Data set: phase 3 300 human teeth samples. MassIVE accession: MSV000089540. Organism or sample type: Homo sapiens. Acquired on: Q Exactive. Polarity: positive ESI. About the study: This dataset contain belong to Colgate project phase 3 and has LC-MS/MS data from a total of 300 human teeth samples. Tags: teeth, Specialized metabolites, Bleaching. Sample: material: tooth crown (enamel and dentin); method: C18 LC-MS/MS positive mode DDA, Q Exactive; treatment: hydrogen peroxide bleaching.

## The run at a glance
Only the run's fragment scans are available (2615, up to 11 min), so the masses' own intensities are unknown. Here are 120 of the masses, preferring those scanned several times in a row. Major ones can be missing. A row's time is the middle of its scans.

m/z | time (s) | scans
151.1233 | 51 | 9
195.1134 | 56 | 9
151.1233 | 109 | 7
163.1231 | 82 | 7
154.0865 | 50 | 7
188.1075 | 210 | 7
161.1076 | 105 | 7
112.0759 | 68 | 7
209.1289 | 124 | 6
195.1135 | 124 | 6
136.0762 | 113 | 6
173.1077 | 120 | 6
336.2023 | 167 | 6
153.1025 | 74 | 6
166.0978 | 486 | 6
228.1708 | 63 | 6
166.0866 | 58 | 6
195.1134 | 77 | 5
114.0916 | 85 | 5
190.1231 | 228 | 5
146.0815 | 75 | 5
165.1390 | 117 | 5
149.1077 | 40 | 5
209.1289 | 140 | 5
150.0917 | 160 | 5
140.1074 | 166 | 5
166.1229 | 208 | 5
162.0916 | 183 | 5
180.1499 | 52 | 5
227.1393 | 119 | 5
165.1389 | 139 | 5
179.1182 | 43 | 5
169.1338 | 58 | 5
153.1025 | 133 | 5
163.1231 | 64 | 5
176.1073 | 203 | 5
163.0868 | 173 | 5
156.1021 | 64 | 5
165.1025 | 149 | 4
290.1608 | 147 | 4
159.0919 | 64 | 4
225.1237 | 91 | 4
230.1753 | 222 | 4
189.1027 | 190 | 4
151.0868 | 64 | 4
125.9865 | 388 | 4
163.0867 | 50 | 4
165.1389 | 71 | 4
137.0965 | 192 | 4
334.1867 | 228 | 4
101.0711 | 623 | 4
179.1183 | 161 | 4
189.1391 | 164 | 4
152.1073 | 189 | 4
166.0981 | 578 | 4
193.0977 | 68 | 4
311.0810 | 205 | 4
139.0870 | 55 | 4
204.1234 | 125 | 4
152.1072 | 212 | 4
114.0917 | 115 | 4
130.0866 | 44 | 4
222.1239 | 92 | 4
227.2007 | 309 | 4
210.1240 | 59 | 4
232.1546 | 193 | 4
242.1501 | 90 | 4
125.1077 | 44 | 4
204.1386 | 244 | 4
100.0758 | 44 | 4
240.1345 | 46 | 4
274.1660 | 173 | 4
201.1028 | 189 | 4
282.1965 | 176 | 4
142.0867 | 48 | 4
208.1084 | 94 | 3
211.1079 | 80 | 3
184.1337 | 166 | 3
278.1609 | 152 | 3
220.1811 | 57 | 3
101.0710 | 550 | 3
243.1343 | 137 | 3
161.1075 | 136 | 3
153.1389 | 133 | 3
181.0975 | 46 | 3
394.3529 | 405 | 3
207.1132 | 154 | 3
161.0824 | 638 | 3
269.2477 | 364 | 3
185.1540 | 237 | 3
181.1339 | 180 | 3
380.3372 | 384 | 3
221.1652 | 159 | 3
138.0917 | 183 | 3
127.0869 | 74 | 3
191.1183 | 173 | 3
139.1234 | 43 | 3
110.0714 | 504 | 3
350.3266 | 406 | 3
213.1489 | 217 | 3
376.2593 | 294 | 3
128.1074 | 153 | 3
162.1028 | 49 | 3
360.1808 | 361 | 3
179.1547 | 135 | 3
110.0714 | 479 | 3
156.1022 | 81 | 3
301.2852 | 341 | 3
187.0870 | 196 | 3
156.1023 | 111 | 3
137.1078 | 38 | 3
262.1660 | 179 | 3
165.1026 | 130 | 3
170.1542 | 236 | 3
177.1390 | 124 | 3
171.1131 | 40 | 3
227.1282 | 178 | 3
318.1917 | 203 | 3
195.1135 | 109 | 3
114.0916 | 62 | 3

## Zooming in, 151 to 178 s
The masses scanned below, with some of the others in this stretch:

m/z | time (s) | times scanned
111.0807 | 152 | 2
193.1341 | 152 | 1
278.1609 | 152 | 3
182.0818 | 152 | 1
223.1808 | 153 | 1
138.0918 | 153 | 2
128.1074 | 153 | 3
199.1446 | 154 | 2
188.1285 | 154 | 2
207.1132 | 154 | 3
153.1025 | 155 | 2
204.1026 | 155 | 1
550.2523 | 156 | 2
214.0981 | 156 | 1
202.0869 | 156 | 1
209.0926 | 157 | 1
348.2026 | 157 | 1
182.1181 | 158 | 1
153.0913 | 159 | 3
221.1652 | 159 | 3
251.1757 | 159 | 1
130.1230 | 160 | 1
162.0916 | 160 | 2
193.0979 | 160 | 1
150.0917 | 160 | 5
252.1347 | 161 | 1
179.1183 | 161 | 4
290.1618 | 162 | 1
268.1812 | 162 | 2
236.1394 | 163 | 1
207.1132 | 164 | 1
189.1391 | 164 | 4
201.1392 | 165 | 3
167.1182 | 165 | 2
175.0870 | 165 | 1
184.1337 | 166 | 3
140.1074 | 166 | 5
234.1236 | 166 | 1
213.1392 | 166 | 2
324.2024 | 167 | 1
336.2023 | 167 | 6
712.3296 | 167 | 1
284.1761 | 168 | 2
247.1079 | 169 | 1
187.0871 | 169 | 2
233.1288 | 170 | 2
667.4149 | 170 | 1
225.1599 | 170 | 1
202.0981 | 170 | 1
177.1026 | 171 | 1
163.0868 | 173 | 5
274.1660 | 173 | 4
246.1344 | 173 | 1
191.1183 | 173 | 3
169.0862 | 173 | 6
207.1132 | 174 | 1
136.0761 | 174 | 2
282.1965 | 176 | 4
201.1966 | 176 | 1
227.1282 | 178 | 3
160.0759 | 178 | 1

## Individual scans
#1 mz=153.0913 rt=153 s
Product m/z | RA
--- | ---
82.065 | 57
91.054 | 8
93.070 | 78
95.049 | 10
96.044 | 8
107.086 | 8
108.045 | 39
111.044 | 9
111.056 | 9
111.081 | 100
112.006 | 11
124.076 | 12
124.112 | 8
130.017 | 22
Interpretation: Ion formula C9H13O2+; adduct and structure open.
Assigned peaks: 91.054 C7H7+ (loss of C2H6O2) | 93.070 C7H9+ (loss of C2H4O2) | 95.049 C6H7O+ (loss of C3H6O) | 107.086 C8H11+ (loss of CH2O2) | 111.044 C6H7O2+ (loss of C3H6) | 111.081 C7H11O+ (loss of C2H2O)

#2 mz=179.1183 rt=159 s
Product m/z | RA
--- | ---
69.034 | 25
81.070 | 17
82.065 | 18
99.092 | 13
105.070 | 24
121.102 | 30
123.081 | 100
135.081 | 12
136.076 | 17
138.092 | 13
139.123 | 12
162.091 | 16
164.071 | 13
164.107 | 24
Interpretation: Ion formula C10H15N2O+; adduct and structure open.
Assigned peaks: 69.034 C4H5O+ | 81.070 C6H9+ (loss of C4H6N2O) | 82.065 C5H8N+ (loss of C5H7NO) | 99.092 C5H11N2+ (loss of C5H4O) | 105.070 C8H9+ (loss of C2H6N2O) | 121.102 C9H13+ (loss of CH2N2O) | 123.081 C8H11O+ (loss of C2H4N2) | 135.081 C9H11O+ (loss of CH4N2) | 136.076 C8H10NO+ (loss of C2H5N) | 138.092 C8H12NO+ (loss of C2H3N) | 162.091 C10H12NO+ (loss of NH3)

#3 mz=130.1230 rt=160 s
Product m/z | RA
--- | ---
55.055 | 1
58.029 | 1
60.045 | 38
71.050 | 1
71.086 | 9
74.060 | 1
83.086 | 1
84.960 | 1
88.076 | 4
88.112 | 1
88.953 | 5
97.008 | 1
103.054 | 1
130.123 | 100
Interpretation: Likely formula C7H15NO ([M+H]+, ion C7H16NO+).
Assigned peaks: 60.045 C2H6NO+ (loss of C5H10) | 71.086 C5H11+ (loss of C2H5NO) | 88.076 C4H10NO+ (loss of C3H6) | 130.123 C7H16NO+ precursor
Candidates for C7H15NO [M+H]+, with the chance of each: N-pentylacetamide, CCCCCNC(C)=O (7%) | N-(3-Methylbutyl)acetamide, CC(=O)NCCC(C)C (4%) | other (89%)

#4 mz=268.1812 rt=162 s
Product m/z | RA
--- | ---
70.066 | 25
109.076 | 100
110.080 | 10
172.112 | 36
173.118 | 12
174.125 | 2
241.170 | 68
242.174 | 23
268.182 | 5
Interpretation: Ion formula C17H22N3+; adduct and structure open.
Assigned peaks: 70.066 C4H8N+ | 109.076 C6H9N2+ | 172.112 C12H14N+ (loss of C5H8N2) | 241.170 C16H21N2+ (loss of HCN) | 268.182 C17H22N3+ precursor

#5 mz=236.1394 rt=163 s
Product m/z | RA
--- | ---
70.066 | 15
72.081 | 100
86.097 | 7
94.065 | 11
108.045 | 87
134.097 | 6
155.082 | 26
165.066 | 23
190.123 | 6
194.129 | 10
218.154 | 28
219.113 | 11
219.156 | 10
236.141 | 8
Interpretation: Ion formula probably C12H18N3O2+.
Assigned peaks: 70.066 C4H8N+ | 72.081 C4H10N+ | 86.097 C5H12N+ | 94.065 C6H8N+ | 108.045 C6H6NO+ | 134.097 C9H12N+ | 155.082 C7H11N2O2+ (loss of C5H7N) | 165.066 C8H9N2O2+ (loss of C4H9N) | 194.129 C10H16N3O+ (loss of C2H2O) | 219.113 C12H15N2O2+ (loss of NH3) | 236.141 C12H18N3O2+ precursor

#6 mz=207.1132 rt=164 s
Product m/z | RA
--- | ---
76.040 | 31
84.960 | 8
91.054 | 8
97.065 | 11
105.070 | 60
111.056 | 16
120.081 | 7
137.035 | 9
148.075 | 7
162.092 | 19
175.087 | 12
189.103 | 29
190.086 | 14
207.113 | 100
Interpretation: Likely formula C11H14N2O2 ([M+H]+, ion C11H15N2O2+).
Assigned peaks: 76.040 C2H6NO2+ | 91.054 C7H7+ | 97.065 C6H9O+ | 105.070 C8H9+ | 111.056 C5H7N2O+ (loss of C6H8O) | 120.081 C8H10N+ (loss of C3H5NO2) | 137.035 C6H5N2O2+ (loss of C5H10) | 148.075 C9H10NO+ (loss of C2H5NO) | 162.092 C10H12NO+ (loss of CH3NO) | 175.087 C10H11N2O+ (loss of CH4O) | 189.103 C11H13N2O+ (loss of H2O) | 190.086 C11H12NO2+ (loss of NH3) | 207.113 C11H15N2O2+ precursor
Candidates for C11H14N2O2 [M+H]+, with the chance of each: N-(2-amino-2-oxoethyl)-3-phenylpropanamide, NC(=O)CNC(=O)CCc1ccccc1 (19%) | other (81%)

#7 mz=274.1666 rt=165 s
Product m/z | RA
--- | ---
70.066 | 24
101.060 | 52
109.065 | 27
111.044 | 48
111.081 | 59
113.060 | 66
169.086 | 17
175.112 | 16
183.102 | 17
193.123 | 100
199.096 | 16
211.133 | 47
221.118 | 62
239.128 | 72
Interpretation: Ion formula C13H24NO5+; adduct and structure open.
Assigned peaks: 101.060 C5H9O2+ | 109.065 C7H9O+ | 111.044 C6H7O2+ | 111.081 C7H11O+ | 113.060 C6H9O2+ | 169.086 C9H13O3+ | 175.112 C12H15O+ | 183.102 C10H15O3+ (loss of C3H9NO2) | 193.123 C12H17O2+ | 199.096 C10H15O4+ (loss of C3H9NO) | 211.133 C12H19O3+ (loss of CH5NO2) | 221.118 C13H17O3+ (loss of 2 H2O + NH3) | 239.128 C13H19O4+ (loss of H2O + NH3)

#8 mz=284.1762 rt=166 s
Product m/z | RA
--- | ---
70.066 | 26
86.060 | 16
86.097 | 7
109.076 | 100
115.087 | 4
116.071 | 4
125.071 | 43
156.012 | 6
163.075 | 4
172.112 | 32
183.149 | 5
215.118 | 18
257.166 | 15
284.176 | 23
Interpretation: Ion formula probably C17H22N3O+. This ion alone may not settle the call.
Assigned peaks: 70.066 C4H8N+ | 86.060 C4H8NO+ | 86.097 C5H12N+ | 109.076 C6H9N2+ | 115.087 C5H11N2O+ | 125.071 C6H9N2O+ | 172.112 C12H14N+ | 215.118 C13H15N2O+ (loss of C4H7N) | 257.166 C16H21N2O+ (loss of HCN) | 284.176 C17H22N3O+ precursor

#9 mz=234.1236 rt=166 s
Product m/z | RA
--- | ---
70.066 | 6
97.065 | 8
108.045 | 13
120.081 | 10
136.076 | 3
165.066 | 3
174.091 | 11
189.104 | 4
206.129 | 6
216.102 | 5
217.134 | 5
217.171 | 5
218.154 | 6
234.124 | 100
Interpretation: Ion formula probably C12H16N3O2+.
Assigned peaks: 70.066 C4H8N+ | 97.065 C6H9O+ | 108.045 C6H6NO+ | 120.081 C8H10N+ | 136.076 C8H10NO+ (loss of C4H6N2O) | 165.066 C8H9N2O2+ (loss of C4H7N) | 174.091 C11H12NO+ (loss of CH4N2O) | 189.104 C11H13N2O+ (loss of CH3NO) | 206.129 C11H16N3O+ (loss of CO) | 234.124 C12H16N3O2+ precursor

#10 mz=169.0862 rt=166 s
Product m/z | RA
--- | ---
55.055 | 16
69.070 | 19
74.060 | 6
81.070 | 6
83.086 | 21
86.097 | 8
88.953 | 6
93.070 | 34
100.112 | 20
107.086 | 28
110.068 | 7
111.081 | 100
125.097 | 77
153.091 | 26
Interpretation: Ion formula C9H13O3+; adduct and structure open.
Assigned peaks: 55.055 C4H7+ | 69.070 C5H9+ | 81.070 C6H9+ (loss of C3H4O3) | 83.086 C6H11+ (loss of C3H2O3) | 93.070 C7H9+ (loss of C2H4O3) | 107.086 C8H11+ (loss of CH2O3) | 111.081 C7H11O+ (loss of C2H2O2) | 125.097 C8H13O+ (loss of CO2)

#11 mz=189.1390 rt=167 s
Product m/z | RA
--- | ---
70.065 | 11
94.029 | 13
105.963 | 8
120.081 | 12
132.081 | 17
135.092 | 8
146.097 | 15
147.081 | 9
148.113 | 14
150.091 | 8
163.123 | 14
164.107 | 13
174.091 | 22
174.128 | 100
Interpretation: Ion formula probably C12H17N2+.

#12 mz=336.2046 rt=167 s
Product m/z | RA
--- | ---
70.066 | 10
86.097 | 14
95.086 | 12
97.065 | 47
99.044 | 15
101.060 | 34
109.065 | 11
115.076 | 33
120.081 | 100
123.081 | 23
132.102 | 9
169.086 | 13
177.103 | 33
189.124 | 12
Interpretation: Fragments with one fitting formula: 132.102 C6H14NO2+, 123.081 C8H11O+, 120.081 C8H10N+, 115.076 C6H11O2+, 109.065 C7H9O+, 101.060 C5H9O2+, 99.044 C5H7O2+, 97.065 C6H9O+, 95.086 C7H11+, 86.097 C5H12N+, 70.066 C4H8N+. Commonly read as 120.081 (phenylalanine immonium), though other structures fit. No formula scored well. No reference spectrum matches.

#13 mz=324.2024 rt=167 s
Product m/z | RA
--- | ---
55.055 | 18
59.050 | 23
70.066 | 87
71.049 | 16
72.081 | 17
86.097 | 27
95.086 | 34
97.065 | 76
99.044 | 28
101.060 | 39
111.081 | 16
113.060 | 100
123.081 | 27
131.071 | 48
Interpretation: Ion formula C14H30NO7+; adduct and structure open.
Assigned peaks: 55.055 C4H7+ | 59.050 C3H7O+ | 71.049 C4H7O+ | 95.086 C7H11+ | 97.065 C6H9O+ | 99.044 C5H7O2+ | 101.060 C5H9O2+ | 111.081 C7H11O+ | 113.060 C6H9O2+ | 123.081 C8H11O+ | 131.071 C6H11O3+

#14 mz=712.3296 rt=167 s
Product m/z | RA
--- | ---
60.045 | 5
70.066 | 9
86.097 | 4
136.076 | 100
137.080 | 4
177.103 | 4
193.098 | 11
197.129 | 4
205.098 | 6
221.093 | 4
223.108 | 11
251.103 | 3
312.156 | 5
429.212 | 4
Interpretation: Likely formula C34H45N7O10 ([M+H]+, ion C34H46N7O10+).
Assigned peaks: 60.045 C2H6NO+ | 70.066 C4H8N+ | 86.097 C5H12N+ | 136.076 C8H10NO+ | 177.103 C10H13N2O+ | 193.098 C10H13N2O2+ | 205.098 C11H13N2O2+ | 223.108 C11H15N2O3+
Candidates for C34H45N7O10 [M+H]+, with the chance of each: CC(C)CC(NC(=O)C1CCC(=O)N1)C(=O)NC(CO)C(=O)NC(Cc1ccc(O)cc1)C(=O)NCC(=O)NC(Cc1ccc(O)cc1)C(N)=O (in silico) (11%) | CCC(C)C(NC(=O)C1CCC(=O)N1)C(=O)NC(CO)C(=O)NC(Cc1ccc(O)cc1)C(=O)NCC(=O)NC(Cc1ccc(O)cc1)C(N)=O (in silico) (3%) | other (86%)

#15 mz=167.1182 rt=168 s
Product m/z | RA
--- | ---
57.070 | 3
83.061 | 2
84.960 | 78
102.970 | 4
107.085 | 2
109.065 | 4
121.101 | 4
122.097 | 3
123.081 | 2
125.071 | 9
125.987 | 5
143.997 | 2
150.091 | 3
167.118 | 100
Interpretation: Ion formula C9H15N2O+; adduct and structure open.

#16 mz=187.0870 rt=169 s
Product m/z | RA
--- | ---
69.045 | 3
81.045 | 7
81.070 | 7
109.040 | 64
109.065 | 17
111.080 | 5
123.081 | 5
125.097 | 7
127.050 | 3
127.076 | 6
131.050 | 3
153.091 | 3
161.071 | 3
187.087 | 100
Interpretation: Likely formula C11H10N2O ([M+H]+, ion C11H11N2O+).
Assigned peaks: 69.045 C3H5N2+ | 81.045 C4H5N2+ | 109.040 C5H5N2O+ (loss of C6H6) | 109.065 C7H9O+ (loss of C4H2N2) | 131.050 C9H7O+ (loss of C2H4N2) | 161.071 C9H9N2O+ (loss of C2H2) | 187.087 C11H11N2O+ precursor

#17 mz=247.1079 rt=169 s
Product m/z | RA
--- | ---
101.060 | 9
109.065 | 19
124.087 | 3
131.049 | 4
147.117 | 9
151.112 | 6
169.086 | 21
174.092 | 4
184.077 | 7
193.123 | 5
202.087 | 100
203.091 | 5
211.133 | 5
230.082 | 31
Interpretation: Ion formula C13H15N2O3+; adduct and structure open.
Assigned peaks: 101.060 C5H9O2+ | 109.065 C7H9O+ | 147.117 C11H15+ (loss of C2N2O3) | 151.112 C10H15O+ (loss of C3N2O2) | 169.086 C9H13O3+ (loss of C4H2N2) | 184.077 C12H10NO+ (loss of CH5NO2) | 202.087 C12H12NO2+ (loss of CH3NO) | 230.082 C13H12NO3+ (loss of NH3)

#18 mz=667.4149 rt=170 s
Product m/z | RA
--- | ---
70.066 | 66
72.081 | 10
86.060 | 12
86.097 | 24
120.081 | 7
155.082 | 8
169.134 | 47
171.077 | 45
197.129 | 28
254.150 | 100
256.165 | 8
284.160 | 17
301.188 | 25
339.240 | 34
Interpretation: Likely formula C31H54N8O8 ([M+H]+, ion C31H55N8O8+). A better scan would help confirm this.
Assigned peaks: 70.066 C4H8N+ | 72.081 C4H10N+ | 86.060 C4H8NO+ | 86.097 C5H12N+ | 120.081 C8H10N+ | 155.082 C7H11N2O2+ | 169.134 C9H17N2O+ | 171.077 C7H11N2O3+ | 197.129 C10H17N2O2+ | 254.150 C12H20N3O3+ | 256.165 C12H22N3O3+ | 284.160 C13H22N3O4+

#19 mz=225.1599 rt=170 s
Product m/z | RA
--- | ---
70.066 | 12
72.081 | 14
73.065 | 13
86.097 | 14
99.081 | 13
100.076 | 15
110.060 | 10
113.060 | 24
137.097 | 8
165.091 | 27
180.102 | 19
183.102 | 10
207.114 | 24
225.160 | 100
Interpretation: Likely formula C12H20N2O2 ([M+H]+, ion C12H21N2O2+).
Assigned peaks: 70.066 C4H8N+ | 72.081 C4H10N+ | 73.065 C4H9O+ | 86.097 C5H12N+ | 99.081 C6H11O+ | 100.076 C5H10NO+ | 110.060 C6H8NO+ | 113.060 C6H9O2+ | 137.097 C9H13O+ (loss of C3H8N2O) | 165.091 C10H13O2+ (loss of C2H8N2) | 180.102 C10H14NO2+ (loss of C2H7N) | 225.160 C12H21N2O2+ precursor

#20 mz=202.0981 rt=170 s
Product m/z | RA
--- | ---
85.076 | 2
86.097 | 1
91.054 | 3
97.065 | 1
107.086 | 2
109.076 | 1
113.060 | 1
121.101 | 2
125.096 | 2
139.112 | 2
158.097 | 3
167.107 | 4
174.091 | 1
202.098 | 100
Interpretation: Fragments with one fitting formula: 158.097 C11H12N+, 139.112 C9H15O+, 125.096 C8H13O+, 121.101 C9H13+, 109.076 C6H9N2+, 107.086 C8H11+, 97.065 C6H9O+, 91.054 C7H7+, 86.097 C5H12N+. Commonly read as 91.054 (benzyl or tropylium), though other structures fit. No formula scored well. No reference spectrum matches.

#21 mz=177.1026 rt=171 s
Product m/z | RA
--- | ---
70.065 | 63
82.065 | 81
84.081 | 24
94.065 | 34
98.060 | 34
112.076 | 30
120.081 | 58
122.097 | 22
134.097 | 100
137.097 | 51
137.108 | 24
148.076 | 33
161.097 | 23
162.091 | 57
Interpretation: Ion formula probably C10H13N2O+.
Assigned peaks: 70.065 C4H8N+ | 82.065 C5H8N+ (loss of C5H5NO) | 84.081 C5H10N+ (loss of C5H3NO) | 94.065 C6H8N+ (loss of C4H5NO) | 98.060 C5H8NO+ (loss of C5H5N) | 112.076 C6H10NO+ (loss of C4H3N) | 120.081 C8H10N+ (loss of C2H3NO) | 122.097 C8H12N+ (loss of C2HNO) | 134.097 C9H12N+ (loss of HNCO) | 137.097 C9H13O+ (loss of CN2) | 148.076 C9H10NO+ (loss of CH3N)
Candidates for C10H14N2O2 [M+H-H2O]+, with the chance of each: O=C1C2CCCN2C(=O)C2CCCN12 (14%) | other (86%)

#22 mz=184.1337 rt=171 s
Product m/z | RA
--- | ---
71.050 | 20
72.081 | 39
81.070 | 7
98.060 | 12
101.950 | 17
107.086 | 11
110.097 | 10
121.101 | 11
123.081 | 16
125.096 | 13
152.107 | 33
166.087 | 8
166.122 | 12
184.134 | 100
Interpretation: Ion formula C10H18NO2+; adduct and structure open.
Assigned peaks: 71.050 C4H7O+ | 72.081 C4H10N+ | 81.070 C6H9+ | 98.060 C5H8NO+ (loss of C5H10O) | 107.086 C8H11+ (loss of C2H7NO2) | 110.097 C7H12N+ (loss of C3H6O2) | 121.101 C9H13+ (loss of CH5NO2) | 123.081 C8H11O+ (loss of C2H7NO) | 125.096 C8H13O+ (loss of C2H5NO) | 152.107 C9H14NO+ (loss of CH4O) | 166.122 C10H16NO+ (loss of H2O) | 184.134 C10H18NO2+ precursor

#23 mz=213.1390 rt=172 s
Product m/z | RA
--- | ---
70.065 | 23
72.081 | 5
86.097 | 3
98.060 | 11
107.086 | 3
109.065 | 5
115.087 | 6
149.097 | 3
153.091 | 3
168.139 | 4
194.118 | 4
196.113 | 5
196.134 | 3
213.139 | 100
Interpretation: Ion formula C14H17N2+; adduct and structure open. A better scan would help confirm this.

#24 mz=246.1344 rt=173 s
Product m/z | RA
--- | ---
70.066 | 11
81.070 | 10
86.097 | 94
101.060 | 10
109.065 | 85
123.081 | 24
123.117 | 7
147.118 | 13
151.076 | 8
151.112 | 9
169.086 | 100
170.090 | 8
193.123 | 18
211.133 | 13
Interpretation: Ion formula C11H20NO5+; adduct and structure open.
Assigned peaks: 81.070 C6H9+ | 101.060 C5H9O2+ | 109.065 C7H9O+ | 123.081 C8H11O+ | 123.117 C9H15+ | 151.076 C9H11O2+ | 151.112 C10H15O+ (loss of CH5NO4) | 169.086 C9H13O3+ (loss of C2H7NO2)

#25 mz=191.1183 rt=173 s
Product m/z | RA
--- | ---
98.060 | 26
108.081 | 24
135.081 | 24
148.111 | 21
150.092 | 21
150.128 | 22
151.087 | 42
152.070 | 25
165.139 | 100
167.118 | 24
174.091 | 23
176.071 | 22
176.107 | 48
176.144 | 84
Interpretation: Ion formula probably C11H15N2O+.
Assigned peaks: 98.060 C5H8NO+ (loss of C6H7N) | 108.081 C7H10N+ (loss of C4H5NO) | 135.081 C9H11O+ (loss of C2H4N2) | 148.111 C10H14N+ (loss of HNCO) | 150.092 C9H12NO+ (loss of C2H3N) | 151.087 C8H11N2O+ (loss of C3H4) | 174.091 C11H12NO+ (loss of NH3)

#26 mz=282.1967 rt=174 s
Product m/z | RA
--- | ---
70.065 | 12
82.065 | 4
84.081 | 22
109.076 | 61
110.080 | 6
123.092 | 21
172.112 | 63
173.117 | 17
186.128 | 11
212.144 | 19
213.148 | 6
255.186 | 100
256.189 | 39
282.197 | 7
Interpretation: Ion formula C18H24N3+; adduct and structure open.
Assigned peaks: 70.065 C4H8N+ | 84.081 C5H10N+ | 109.076 C6H9N2+ | 123.092 C7H11N2+ | 172.112 C12H14N+ | 186.128 C13H16N+ (loss of C5H8N2) | 212.144 C15H18N+ (loss of C3H6N2) | 255.186 C17H23N2+ (loss of HCN) | 282.197 C18H24N3+ precursor

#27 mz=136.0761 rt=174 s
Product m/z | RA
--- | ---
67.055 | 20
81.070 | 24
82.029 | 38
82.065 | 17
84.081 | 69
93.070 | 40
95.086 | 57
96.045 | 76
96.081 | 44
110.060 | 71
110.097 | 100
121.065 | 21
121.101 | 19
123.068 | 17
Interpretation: Ion formula probably C8H10NO+.
Assigned peaks: 67.055 C5H7+ (loss of C3H3NO) | 81.070 C6H9+ (loss of C2HNO) | 82.029 C4H4NO+ (loss of C4H6) | 82.065 C5H8N+ (loss of C3H2O) | 93.070 C7H9+ (loss of HNCO) | 96.045 C5H6NO+ (loss of C3H4) | 110.060 C6H8NO+ (loss of C2H2) | 123.068 C7H9NO+•

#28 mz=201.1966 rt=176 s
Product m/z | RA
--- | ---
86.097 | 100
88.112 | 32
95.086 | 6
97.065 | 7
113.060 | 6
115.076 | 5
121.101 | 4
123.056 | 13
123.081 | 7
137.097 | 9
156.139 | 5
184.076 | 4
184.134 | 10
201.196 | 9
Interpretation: Ion formula probably C11H25N2O+. This spectrum alone may not be enough to confirm it.
Assigned peaks: 86.097 C5H12N+ | 88.112 C5H14N+ | 95.086 C7H11+ | 97.065 C6H9O+ | 156.139 C9H18NO+ (loss of C2H7N) | 201.196 C11H25N2O+ precursor

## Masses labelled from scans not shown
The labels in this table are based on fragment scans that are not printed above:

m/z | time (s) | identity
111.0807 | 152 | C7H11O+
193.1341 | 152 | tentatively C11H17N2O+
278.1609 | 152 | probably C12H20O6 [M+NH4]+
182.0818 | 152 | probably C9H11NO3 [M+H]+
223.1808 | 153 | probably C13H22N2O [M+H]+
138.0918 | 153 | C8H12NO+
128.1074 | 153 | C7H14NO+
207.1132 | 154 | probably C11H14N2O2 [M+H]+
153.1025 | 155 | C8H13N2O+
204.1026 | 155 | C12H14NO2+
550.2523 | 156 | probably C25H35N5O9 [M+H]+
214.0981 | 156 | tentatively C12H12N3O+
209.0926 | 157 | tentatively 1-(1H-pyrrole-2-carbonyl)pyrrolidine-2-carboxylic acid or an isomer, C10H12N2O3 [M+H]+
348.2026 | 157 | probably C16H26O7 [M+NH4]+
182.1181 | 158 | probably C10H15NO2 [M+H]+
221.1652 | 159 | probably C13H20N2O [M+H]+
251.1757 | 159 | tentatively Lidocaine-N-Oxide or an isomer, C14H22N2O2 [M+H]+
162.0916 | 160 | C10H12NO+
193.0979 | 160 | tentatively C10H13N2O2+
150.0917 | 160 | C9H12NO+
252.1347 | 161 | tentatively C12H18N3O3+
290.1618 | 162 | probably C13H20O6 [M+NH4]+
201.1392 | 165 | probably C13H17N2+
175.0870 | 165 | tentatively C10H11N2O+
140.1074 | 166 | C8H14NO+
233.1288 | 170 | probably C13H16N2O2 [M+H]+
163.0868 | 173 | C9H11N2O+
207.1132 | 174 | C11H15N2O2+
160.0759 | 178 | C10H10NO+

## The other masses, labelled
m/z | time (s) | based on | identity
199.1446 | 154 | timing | probably [M+NH4]+ of the molecule that gives 182.1181 (C10H15NO2)
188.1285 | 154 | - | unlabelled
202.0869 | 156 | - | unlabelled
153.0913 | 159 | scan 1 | C9H13O2+
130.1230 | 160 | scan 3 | probably C7H15NO [M+H]+
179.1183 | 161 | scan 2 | C10H15N2O+
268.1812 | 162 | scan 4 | C17H22N3+
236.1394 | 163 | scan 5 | tentatively C12H18N3O2+
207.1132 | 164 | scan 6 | probably C11H14N2O2 [M+H]+
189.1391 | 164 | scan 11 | tentatively C12H17N2+
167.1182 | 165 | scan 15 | probably C9H15N2O+
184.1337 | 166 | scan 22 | C10H18NO2+
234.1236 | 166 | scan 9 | tentatively C12H16N3O2+
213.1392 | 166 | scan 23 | probably C14H17N2+
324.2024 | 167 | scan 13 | C14H30NO7+
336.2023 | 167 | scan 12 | unlabelled
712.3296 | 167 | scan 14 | probably C34H45N7O10 [M+H]+
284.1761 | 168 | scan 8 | tentatively C17H22N3O+
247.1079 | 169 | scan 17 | C13H15N2O3+
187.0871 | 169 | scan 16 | probably C11H10N2O [M+H]+
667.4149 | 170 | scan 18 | probably C31H54N8O8 [M+H]+
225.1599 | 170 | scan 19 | probably C12H20N2O2 [M+H]+
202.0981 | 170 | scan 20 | unlabelled
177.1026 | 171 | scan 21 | tentatively C10H13N2O+
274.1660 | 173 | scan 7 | C13H24NO5+
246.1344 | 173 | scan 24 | C11H20NO5+
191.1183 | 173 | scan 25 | tentatively C11H15N2O+
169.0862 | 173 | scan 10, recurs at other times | C9H13O3+ (perhaps background, or a peak's tail)
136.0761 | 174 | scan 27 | tentatively C8H10NO+
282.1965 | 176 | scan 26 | C18H24N3+
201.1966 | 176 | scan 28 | tentatively C11H25N2O+
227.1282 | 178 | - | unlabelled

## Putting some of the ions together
- At 158 s, 2 masses probably come from one molecule, C10H15NO2: 182.1181 [M+H]+ and 199.1446 [M+NH4]+.